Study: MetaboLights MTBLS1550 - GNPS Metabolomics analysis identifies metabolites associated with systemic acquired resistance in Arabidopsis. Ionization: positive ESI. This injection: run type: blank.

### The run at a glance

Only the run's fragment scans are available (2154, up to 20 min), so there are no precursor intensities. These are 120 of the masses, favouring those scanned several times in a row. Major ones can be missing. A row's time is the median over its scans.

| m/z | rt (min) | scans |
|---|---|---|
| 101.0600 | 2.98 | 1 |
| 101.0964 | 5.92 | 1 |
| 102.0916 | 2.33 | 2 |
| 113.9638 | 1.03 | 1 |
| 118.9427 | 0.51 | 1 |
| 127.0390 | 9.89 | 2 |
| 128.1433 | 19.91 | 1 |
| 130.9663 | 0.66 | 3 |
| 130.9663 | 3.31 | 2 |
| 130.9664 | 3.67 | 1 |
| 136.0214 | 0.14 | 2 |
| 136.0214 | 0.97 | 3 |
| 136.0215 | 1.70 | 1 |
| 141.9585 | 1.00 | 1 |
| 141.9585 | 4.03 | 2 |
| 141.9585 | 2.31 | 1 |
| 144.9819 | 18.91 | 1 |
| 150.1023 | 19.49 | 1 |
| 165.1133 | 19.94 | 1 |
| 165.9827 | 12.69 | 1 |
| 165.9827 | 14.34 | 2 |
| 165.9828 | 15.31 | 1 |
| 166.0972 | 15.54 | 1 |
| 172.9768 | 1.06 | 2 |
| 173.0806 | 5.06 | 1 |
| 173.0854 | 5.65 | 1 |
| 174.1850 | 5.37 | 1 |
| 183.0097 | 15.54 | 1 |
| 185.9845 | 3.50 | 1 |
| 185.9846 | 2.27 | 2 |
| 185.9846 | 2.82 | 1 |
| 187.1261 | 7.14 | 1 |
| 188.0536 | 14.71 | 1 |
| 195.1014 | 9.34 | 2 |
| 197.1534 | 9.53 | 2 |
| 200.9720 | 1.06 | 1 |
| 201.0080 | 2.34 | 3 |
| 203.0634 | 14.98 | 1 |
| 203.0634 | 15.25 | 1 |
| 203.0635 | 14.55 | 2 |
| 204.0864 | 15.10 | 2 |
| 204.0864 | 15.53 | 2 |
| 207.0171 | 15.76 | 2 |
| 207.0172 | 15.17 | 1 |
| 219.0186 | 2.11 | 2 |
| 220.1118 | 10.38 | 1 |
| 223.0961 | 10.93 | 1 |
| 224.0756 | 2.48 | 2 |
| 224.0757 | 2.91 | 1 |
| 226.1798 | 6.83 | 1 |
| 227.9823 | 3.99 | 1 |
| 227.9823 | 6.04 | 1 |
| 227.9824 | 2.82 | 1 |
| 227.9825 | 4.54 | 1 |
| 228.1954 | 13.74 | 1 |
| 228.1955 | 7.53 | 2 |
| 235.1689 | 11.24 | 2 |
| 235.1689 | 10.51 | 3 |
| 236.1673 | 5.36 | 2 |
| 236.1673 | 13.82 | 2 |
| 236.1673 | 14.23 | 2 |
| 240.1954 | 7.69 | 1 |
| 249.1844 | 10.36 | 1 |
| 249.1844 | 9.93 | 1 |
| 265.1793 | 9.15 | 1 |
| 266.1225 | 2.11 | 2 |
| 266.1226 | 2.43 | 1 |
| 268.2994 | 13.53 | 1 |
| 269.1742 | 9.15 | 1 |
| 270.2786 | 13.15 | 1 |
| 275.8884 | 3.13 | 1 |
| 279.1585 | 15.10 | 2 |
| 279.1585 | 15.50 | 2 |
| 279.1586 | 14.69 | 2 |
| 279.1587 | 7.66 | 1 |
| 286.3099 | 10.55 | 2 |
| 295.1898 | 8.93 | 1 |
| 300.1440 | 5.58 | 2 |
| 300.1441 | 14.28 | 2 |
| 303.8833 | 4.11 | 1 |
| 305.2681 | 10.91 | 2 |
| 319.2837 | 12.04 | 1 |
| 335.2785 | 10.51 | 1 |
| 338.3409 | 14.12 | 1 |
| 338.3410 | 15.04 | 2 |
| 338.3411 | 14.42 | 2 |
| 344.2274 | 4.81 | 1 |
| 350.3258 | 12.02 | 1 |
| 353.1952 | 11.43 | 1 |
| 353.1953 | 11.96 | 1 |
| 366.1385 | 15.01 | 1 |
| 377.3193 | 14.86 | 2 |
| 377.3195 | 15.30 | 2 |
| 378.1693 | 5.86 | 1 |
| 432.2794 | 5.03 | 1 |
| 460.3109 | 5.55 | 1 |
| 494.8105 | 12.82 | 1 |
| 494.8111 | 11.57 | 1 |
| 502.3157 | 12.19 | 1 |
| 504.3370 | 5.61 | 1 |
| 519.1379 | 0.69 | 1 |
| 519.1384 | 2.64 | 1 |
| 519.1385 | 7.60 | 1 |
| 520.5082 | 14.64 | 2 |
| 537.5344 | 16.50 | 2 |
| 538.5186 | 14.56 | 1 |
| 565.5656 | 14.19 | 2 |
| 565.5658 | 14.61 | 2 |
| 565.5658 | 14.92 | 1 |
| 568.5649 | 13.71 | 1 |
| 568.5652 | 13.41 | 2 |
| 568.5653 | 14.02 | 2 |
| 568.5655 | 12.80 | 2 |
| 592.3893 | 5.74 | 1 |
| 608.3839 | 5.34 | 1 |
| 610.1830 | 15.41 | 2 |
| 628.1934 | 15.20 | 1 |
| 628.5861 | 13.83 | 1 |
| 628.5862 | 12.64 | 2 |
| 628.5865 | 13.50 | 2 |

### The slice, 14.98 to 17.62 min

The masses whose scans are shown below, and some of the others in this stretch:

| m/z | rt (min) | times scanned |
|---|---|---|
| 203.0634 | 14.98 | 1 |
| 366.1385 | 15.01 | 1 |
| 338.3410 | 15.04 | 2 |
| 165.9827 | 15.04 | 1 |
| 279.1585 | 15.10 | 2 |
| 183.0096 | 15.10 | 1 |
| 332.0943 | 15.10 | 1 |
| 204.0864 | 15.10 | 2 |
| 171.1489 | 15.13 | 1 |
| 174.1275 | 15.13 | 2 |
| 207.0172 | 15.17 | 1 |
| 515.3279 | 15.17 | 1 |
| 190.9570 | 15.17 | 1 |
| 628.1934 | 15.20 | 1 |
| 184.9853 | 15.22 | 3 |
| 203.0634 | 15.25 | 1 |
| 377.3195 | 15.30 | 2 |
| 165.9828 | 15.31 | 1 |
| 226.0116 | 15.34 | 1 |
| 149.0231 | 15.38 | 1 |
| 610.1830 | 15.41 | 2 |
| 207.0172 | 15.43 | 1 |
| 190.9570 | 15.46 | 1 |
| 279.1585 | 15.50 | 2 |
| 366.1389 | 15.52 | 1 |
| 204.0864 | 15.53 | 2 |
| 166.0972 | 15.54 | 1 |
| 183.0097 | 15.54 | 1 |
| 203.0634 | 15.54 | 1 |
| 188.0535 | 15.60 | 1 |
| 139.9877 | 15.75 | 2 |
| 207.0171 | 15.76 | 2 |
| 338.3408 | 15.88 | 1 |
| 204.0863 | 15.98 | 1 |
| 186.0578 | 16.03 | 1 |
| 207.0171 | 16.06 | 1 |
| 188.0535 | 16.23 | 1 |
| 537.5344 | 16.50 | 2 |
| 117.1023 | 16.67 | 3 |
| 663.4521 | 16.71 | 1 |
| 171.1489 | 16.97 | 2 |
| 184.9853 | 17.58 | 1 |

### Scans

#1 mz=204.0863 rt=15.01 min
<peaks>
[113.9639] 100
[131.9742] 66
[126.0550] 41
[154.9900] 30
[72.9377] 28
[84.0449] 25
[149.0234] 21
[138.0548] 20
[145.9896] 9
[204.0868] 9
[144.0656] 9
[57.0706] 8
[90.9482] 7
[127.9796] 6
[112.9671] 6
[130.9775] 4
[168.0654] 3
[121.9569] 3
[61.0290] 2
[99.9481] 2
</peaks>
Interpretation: The ion is C8H14NO5+. This scan alone may not settle the call. Some main peaks are unassigned, so the spectrum may be mixed.

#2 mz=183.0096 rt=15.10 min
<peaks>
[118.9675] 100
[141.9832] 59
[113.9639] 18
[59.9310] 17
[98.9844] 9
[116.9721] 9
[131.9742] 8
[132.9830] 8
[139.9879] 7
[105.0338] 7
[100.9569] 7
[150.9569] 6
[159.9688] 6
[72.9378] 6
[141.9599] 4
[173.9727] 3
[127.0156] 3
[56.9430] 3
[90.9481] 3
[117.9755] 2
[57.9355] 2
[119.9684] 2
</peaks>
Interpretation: Reads as inorganic or metal-containing ion.

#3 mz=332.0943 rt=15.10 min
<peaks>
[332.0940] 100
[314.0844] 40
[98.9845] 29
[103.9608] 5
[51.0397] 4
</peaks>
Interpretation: Best ion formula, uncertain: C11H19NNaO9+.
Peak assignments: 314.0844 = C11H17NNaO8+ loss of H2O | 332.0940 = C11H19NNaO9+ (precursor)
Ranked candidates for C11H19NO9 [M+Na]+: N-acetylneuraminate, CC(=O)NC1C(O)CC(O)(C(=O)O)OC1C(O)C(O)CO (0.38) | none of these (0.62)

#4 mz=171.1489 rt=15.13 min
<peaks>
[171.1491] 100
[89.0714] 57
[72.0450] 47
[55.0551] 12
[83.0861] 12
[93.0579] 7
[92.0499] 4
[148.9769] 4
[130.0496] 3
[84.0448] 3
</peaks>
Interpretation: C9H19N2O+; most likely C9H18N2O as [M+H]+. No structure assigned.
Peak assignments: 55.0551 = C4H7+ | 72.0450 = C3H6NO+ loss of C6H13N | 83.0861 = C6H11+ loss of C3H8N2O | 84.0448 = C4H6NO+ loss of C5H13N | 89.0714 = C3H9N2O+ loss of C6H10 | 92.0499 = C6H6N+ | 93.0579 = C6H7N+• | 171.1491 = C9H19N2O+ (precursor)
Ranked candidates for C9H18N2O [M+H]+: 3-Cyclohexyl-1,1-dimethylurea, CN(C)C(=O)NC1CCCCC1 (0.27) | none of these (0.73)

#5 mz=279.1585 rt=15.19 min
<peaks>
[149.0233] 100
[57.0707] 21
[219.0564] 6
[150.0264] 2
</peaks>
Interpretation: C16H23O4+; most likely C16H22O4 as [M+H]+. No structure assigned. Class: Benzene and substituted derivatives.
Peak assignments: 57.0707 = C4H9+ | 149.0233 = C8H5O3+

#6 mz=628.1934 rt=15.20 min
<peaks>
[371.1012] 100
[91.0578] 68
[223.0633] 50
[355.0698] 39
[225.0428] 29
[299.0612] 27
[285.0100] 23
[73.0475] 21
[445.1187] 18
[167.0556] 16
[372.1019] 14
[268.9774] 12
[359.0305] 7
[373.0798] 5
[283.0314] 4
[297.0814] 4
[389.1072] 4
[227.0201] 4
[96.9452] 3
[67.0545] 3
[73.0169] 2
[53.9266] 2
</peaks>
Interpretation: Reads as siloxane background ion.

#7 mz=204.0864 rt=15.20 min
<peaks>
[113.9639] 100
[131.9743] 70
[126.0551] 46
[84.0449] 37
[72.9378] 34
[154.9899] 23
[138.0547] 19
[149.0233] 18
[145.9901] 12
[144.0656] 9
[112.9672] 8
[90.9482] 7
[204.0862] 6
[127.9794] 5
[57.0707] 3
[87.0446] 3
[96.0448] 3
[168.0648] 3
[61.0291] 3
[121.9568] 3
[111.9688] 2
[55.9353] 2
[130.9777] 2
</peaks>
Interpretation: The ion is C8H14NO5+. Some main peaks are unassigned, so the spectrum may be mixed.

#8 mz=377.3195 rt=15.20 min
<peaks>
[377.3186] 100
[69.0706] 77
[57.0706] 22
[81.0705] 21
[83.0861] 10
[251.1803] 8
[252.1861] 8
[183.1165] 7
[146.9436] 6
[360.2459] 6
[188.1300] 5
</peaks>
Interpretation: The ion is C28H41+. Class: Steroids and steroid derivatives.
Peak assignments: 57.0706 = C4H9+ | 69.0706 = C5H9+ | 81.0705 = C6H9+ | 83.0861 = C6H11+ | 183.1165 = C14H15+ | 251.1803 = C19H23+ | 377.3186 = C28H41+ (precursor)
Ranked candidates for C28H44O2 [M+H-2H2O]+: CC(C)C(C)C=CC(C)C1CC=C2C3=C(CCC21C)C1(C)CCC(O)CC1(O)CC3 (in silico) (0.09) | 5,6-Epoxyergosterol, CC(C)C(C)C=CC(C)C1CCC2C3=CC4OC45CC(O)CCC5(C)C3CCC21C (0.07) | CC(C)C(C)C=CC(C)C1CCC2C3=CC(O)C4CC(O)CCC4(C)C3=CCC21C (in silico) (0.03) | none of these (0.81)

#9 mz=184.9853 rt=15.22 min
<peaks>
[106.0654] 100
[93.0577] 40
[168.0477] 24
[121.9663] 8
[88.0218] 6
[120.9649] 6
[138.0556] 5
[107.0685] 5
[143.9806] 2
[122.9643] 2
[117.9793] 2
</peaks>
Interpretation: Reads as inorganic or metal-containing ion. This scan alone may not settle the call.

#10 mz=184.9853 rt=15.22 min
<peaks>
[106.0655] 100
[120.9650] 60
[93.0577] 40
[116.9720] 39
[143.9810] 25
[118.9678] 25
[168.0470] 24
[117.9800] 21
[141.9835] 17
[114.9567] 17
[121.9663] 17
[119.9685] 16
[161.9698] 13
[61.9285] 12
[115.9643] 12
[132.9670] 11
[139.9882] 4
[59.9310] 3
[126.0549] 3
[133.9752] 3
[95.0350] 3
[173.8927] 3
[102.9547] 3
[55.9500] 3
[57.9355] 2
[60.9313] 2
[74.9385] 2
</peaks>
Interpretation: Reads as inorganic or metal-containing ion.

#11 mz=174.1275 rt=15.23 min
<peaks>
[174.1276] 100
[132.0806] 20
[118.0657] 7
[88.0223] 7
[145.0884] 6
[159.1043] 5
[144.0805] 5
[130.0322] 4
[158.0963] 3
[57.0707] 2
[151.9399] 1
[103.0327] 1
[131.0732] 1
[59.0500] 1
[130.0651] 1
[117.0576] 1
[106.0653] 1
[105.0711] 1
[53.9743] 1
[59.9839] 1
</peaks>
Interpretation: [M+H]+ of C12H15N, probably 2,2,4-Trimethyl-1,2-dihydroquinoline, CC1=CC(C)(C)Nc2ccccc21. Class: Quinolines and derivatives.
Peak assignments: 57.0707 = C4H9+ | 106.0653 = C7H8N+ loss of C5H8 | 118.0657 = C8H8N+ loss of C4H8 | 130.0651 = C9H8N+ loss of C3H8 | 132.0806 = C9H10N+ loss of C3H6 | 144.0805 = C10H10N+ loss of C2H6 | 145.0884 = C10H11N+• | 158.0963 = C11H12N+ loss of CH4 | 159.1043 = C11H13N+• | 174.1276 = C12H16N+ (precursor)
Ranked candidates for C12H15N [M+H]+: 2,2,4-Trimethyl-1,2-dihydroquinoline, CC1=CC(C)(C)Nc2ccccc21 (0.85) | none of these (0.15)

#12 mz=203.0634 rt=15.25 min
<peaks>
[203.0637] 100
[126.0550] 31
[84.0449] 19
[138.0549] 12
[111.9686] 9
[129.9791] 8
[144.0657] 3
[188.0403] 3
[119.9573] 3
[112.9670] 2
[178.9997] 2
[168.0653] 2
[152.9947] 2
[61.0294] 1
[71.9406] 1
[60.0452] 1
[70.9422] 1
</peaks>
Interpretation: No confident match or formula.

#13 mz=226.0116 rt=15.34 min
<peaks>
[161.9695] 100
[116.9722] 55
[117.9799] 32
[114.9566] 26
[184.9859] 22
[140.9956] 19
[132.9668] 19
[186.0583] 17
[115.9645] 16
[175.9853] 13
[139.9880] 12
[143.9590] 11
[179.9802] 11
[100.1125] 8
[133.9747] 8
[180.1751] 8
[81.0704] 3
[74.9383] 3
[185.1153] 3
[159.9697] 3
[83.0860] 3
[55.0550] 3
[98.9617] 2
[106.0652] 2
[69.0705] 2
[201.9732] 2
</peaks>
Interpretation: Reads as inorganic or metal-containing ion.

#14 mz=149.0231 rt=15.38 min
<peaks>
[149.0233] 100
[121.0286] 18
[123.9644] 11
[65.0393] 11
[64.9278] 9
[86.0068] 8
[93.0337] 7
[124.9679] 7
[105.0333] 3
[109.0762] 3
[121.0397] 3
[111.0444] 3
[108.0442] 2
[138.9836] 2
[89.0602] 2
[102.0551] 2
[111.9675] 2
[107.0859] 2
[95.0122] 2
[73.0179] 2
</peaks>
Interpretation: The ion is C8H5O3+. Possibly formed in the source.

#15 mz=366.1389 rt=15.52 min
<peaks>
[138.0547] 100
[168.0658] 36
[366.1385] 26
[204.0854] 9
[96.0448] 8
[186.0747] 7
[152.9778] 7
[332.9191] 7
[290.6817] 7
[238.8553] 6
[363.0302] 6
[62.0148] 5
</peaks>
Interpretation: [M+H-H2O]+ of C14H25NO11: Gal.beta.1-4GlcNAc, CC(=O)NC1C(O)OC(CO)C(OC2OC(CO)C(O)C(O)C2O)C1O, or an isomer much like it. Class: Organooxygen compounds.
Peak assignments: 96.0448 = C5H6NO+ | 138.0547 = C7H8NO2+ | 168.0658 = C8H10NO3+ | 366.1385 = C14H24NO10+ (precursor)
Ranked candidates for C14H25NO11 [M+H-H2O]+: Gal.beta.1-4GlcNAc, CC(=O)NC1C(O)OC(CO)C(OC2OC(CO)C(O)C(O)C2O)C1O (0.32) | Glycan Lacto-N-biose, CC(=O)NC1C(O)OC(CO)C(O)C1OC1OC(CO)C(O)C(O)C1O (0.06) | none of these (0.62)

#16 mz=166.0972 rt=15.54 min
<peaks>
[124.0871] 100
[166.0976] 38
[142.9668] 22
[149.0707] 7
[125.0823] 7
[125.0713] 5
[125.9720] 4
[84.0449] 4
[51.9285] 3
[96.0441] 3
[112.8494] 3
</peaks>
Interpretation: C8H12N3O+; most likely C8H11N3O as [M+H]+. No structure assigned.
Peak assignments: 124.0871 = C6H10N3+ loss of C2H2O | 125.0713 = C6H9N2O+ loss of C2H3N | 149.0707 = C8H9N2O+ loss of NH3 | 166.0976 = C8H12N3O+ (precursor)
Ranked candidates for C8H11N3O [M+H]+: N-(2,5-dimethylpyrimidin-4-yl)acetamide, CC(=O)Nc1nc(C)ncc1C (in silico) (0.08) | N-(4,6-dimethylpyrimidin-2-yl)acetamide, CC(=O)Nc1nc(C)cc(C)n1 (0.04) | none of these (0.88)

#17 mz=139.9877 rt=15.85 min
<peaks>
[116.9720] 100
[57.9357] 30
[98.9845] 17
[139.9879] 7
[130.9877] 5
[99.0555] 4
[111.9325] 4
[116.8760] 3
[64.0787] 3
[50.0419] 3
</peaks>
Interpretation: Reads as inorganic or metal-containing ion.

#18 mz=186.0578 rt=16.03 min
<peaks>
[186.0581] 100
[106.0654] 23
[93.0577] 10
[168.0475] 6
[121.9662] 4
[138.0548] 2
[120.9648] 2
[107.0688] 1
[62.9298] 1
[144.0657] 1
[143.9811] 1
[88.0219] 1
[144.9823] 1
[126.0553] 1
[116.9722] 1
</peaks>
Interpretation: Best ion formula, uncertain: C8H12NO2S+.
Peak assignments: 93.0577 = C6H7N+• | 106.0654 = C7H8N+ loss of CH4O2S | 138.0548 = C7H8NO2+ loss of CH4S | 168.0475 = C8H10NOS+ loss of H2O | 186.0581 = C8H12NO2S+ (precursor)

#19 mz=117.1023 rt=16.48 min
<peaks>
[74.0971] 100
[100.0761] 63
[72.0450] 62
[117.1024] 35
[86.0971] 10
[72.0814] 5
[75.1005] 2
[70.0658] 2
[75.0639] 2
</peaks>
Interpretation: [M+H]+ of C5H12N2O, probably 1,1-diethylurea, CCN(CC)C(N)=O. Class: Organic carbonic acids and derivatives.
Peak assignments: 72.0450 = C3H6NO+ loss of C2H7N | 72.0814 = C4H10N+ loss of CH3NO | 74.0971 = C4H12N+ loss of HNCO | 100.0761 = C5H10NO+ loss of NH3 | 117.1024 = C5H13N2O+ (precursor)
Ranked candidates for C5H12N2O [M+H]+: 1,1-diethylurea, CCN(CC)C(N)=O (0.75) | none of these (0.25)

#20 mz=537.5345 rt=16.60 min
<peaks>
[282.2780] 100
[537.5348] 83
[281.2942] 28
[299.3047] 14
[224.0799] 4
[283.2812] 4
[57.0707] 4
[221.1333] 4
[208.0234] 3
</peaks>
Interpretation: The ion is C34H69N2O2+.

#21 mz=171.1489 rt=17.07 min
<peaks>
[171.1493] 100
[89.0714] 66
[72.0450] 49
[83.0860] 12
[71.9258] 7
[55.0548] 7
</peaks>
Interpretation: C9H19N2O+; most likely C9H18N2O as [M+H]+. No structure assigned.
Peak assignments: 55.0548 = C4H7+ | 72.0450 = C3H6NO+ loss of C6H13N | 83.0860 = C6H11+ loss of C3H8N2O | 89.0714 = C3H9N2O+ loss of C6H10 | 171.1493 = C9H19N2O+ (precursor)
Ranked candidates for C9H18N2O [M+H]+: 3-Cyclohexyl-1,1-dimethylurea, CN(C)C(=O)NC1CCCCC1 (0.28) | none of these (0.72)

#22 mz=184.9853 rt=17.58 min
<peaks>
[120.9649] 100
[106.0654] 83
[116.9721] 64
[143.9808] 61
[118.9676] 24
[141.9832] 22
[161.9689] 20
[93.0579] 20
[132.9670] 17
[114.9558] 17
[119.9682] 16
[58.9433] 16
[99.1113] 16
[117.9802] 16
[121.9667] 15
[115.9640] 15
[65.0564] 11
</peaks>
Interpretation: Reads as inorganic or metal-containing ion.

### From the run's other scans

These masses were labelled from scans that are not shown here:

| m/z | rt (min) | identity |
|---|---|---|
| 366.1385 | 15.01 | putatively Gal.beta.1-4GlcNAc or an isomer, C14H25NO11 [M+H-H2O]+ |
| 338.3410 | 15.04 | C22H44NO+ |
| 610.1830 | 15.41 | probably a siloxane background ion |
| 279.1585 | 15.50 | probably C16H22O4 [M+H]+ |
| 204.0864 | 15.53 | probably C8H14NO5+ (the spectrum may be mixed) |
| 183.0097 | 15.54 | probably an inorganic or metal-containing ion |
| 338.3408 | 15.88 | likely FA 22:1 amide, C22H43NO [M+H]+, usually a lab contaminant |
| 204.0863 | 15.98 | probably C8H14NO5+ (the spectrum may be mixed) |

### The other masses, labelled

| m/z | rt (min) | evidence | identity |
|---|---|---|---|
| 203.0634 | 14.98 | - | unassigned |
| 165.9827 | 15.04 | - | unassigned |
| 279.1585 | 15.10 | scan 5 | probably C16H22O4 [M+H]+ |
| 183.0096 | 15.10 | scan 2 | probably an inorganic or metal-containing ion |
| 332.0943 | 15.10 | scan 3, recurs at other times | tentatively C11H19NNaO9+ (perhaps background, or a peak's tail) |
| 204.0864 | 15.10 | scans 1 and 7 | probably C8H14NO5+ (the spectrum may be mixed) |
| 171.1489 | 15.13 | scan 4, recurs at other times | probably C9H18N2O [M+H]+ (perhaps background, or a peak's tail) |
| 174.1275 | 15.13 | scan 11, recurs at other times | likely 2,2,4-Trimethyl-1,2-dihydroquinoline, C12H15N [M+H]+, usually a lab contaminant (perhaps background, or a peak's tail) |
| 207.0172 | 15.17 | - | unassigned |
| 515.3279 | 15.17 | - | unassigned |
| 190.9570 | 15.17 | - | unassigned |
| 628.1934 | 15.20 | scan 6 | probably a siloxane background ion |
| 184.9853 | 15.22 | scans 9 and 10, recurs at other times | probably an inorganic or metal-containing ion (perhaps background, or a peak's tail) |
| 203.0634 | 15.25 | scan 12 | unassigned |
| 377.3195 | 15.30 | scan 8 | C28H41+ |
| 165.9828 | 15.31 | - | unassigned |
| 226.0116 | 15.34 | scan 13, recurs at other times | probably an inorganic or metal-containing ion (perhaps background, or a peak's tail) |
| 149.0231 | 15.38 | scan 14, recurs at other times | probably C8H5O3+ (perhaps background, or a peak's tail) |
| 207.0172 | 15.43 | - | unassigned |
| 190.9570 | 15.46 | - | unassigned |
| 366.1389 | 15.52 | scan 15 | Gal.beta.1-4GlcNAc or an isomer, C14H25NO11 [M+H-H2O]+ |
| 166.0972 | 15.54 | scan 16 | probably C8H11N3O [M+H]+ |
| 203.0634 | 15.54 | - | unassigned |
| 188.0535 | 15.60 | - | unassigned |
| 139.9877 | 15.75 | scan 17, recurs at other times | probably an inorganic or metal-containing ion (perhaps background, or a peak's tail) |
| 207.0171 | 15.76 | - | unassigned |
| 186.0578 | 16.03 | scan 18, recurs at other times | tentatively C8H12NO2S+ (perhaps background, or a peak's tail) |
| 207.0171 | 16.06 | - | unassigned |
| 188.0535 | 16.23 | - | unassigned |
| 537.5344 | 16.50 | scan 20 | probably C34H69N2O2+ |
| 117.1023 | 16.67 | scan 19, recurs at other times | likely 1,1-diethylurea, C5H12N2O [M+H]+, usually a lab contaminant (perhaps background, or a peak's tail) |
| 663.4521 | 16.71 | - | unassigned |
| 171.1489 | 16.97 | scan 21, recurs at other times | probably C9H18N2O [M+H]+ (perhaps background, or a peak's tail) |
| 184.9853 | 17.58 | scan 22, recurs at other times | probably an inorganic or metal-containing ion (perhaps background, or a peak's tail) |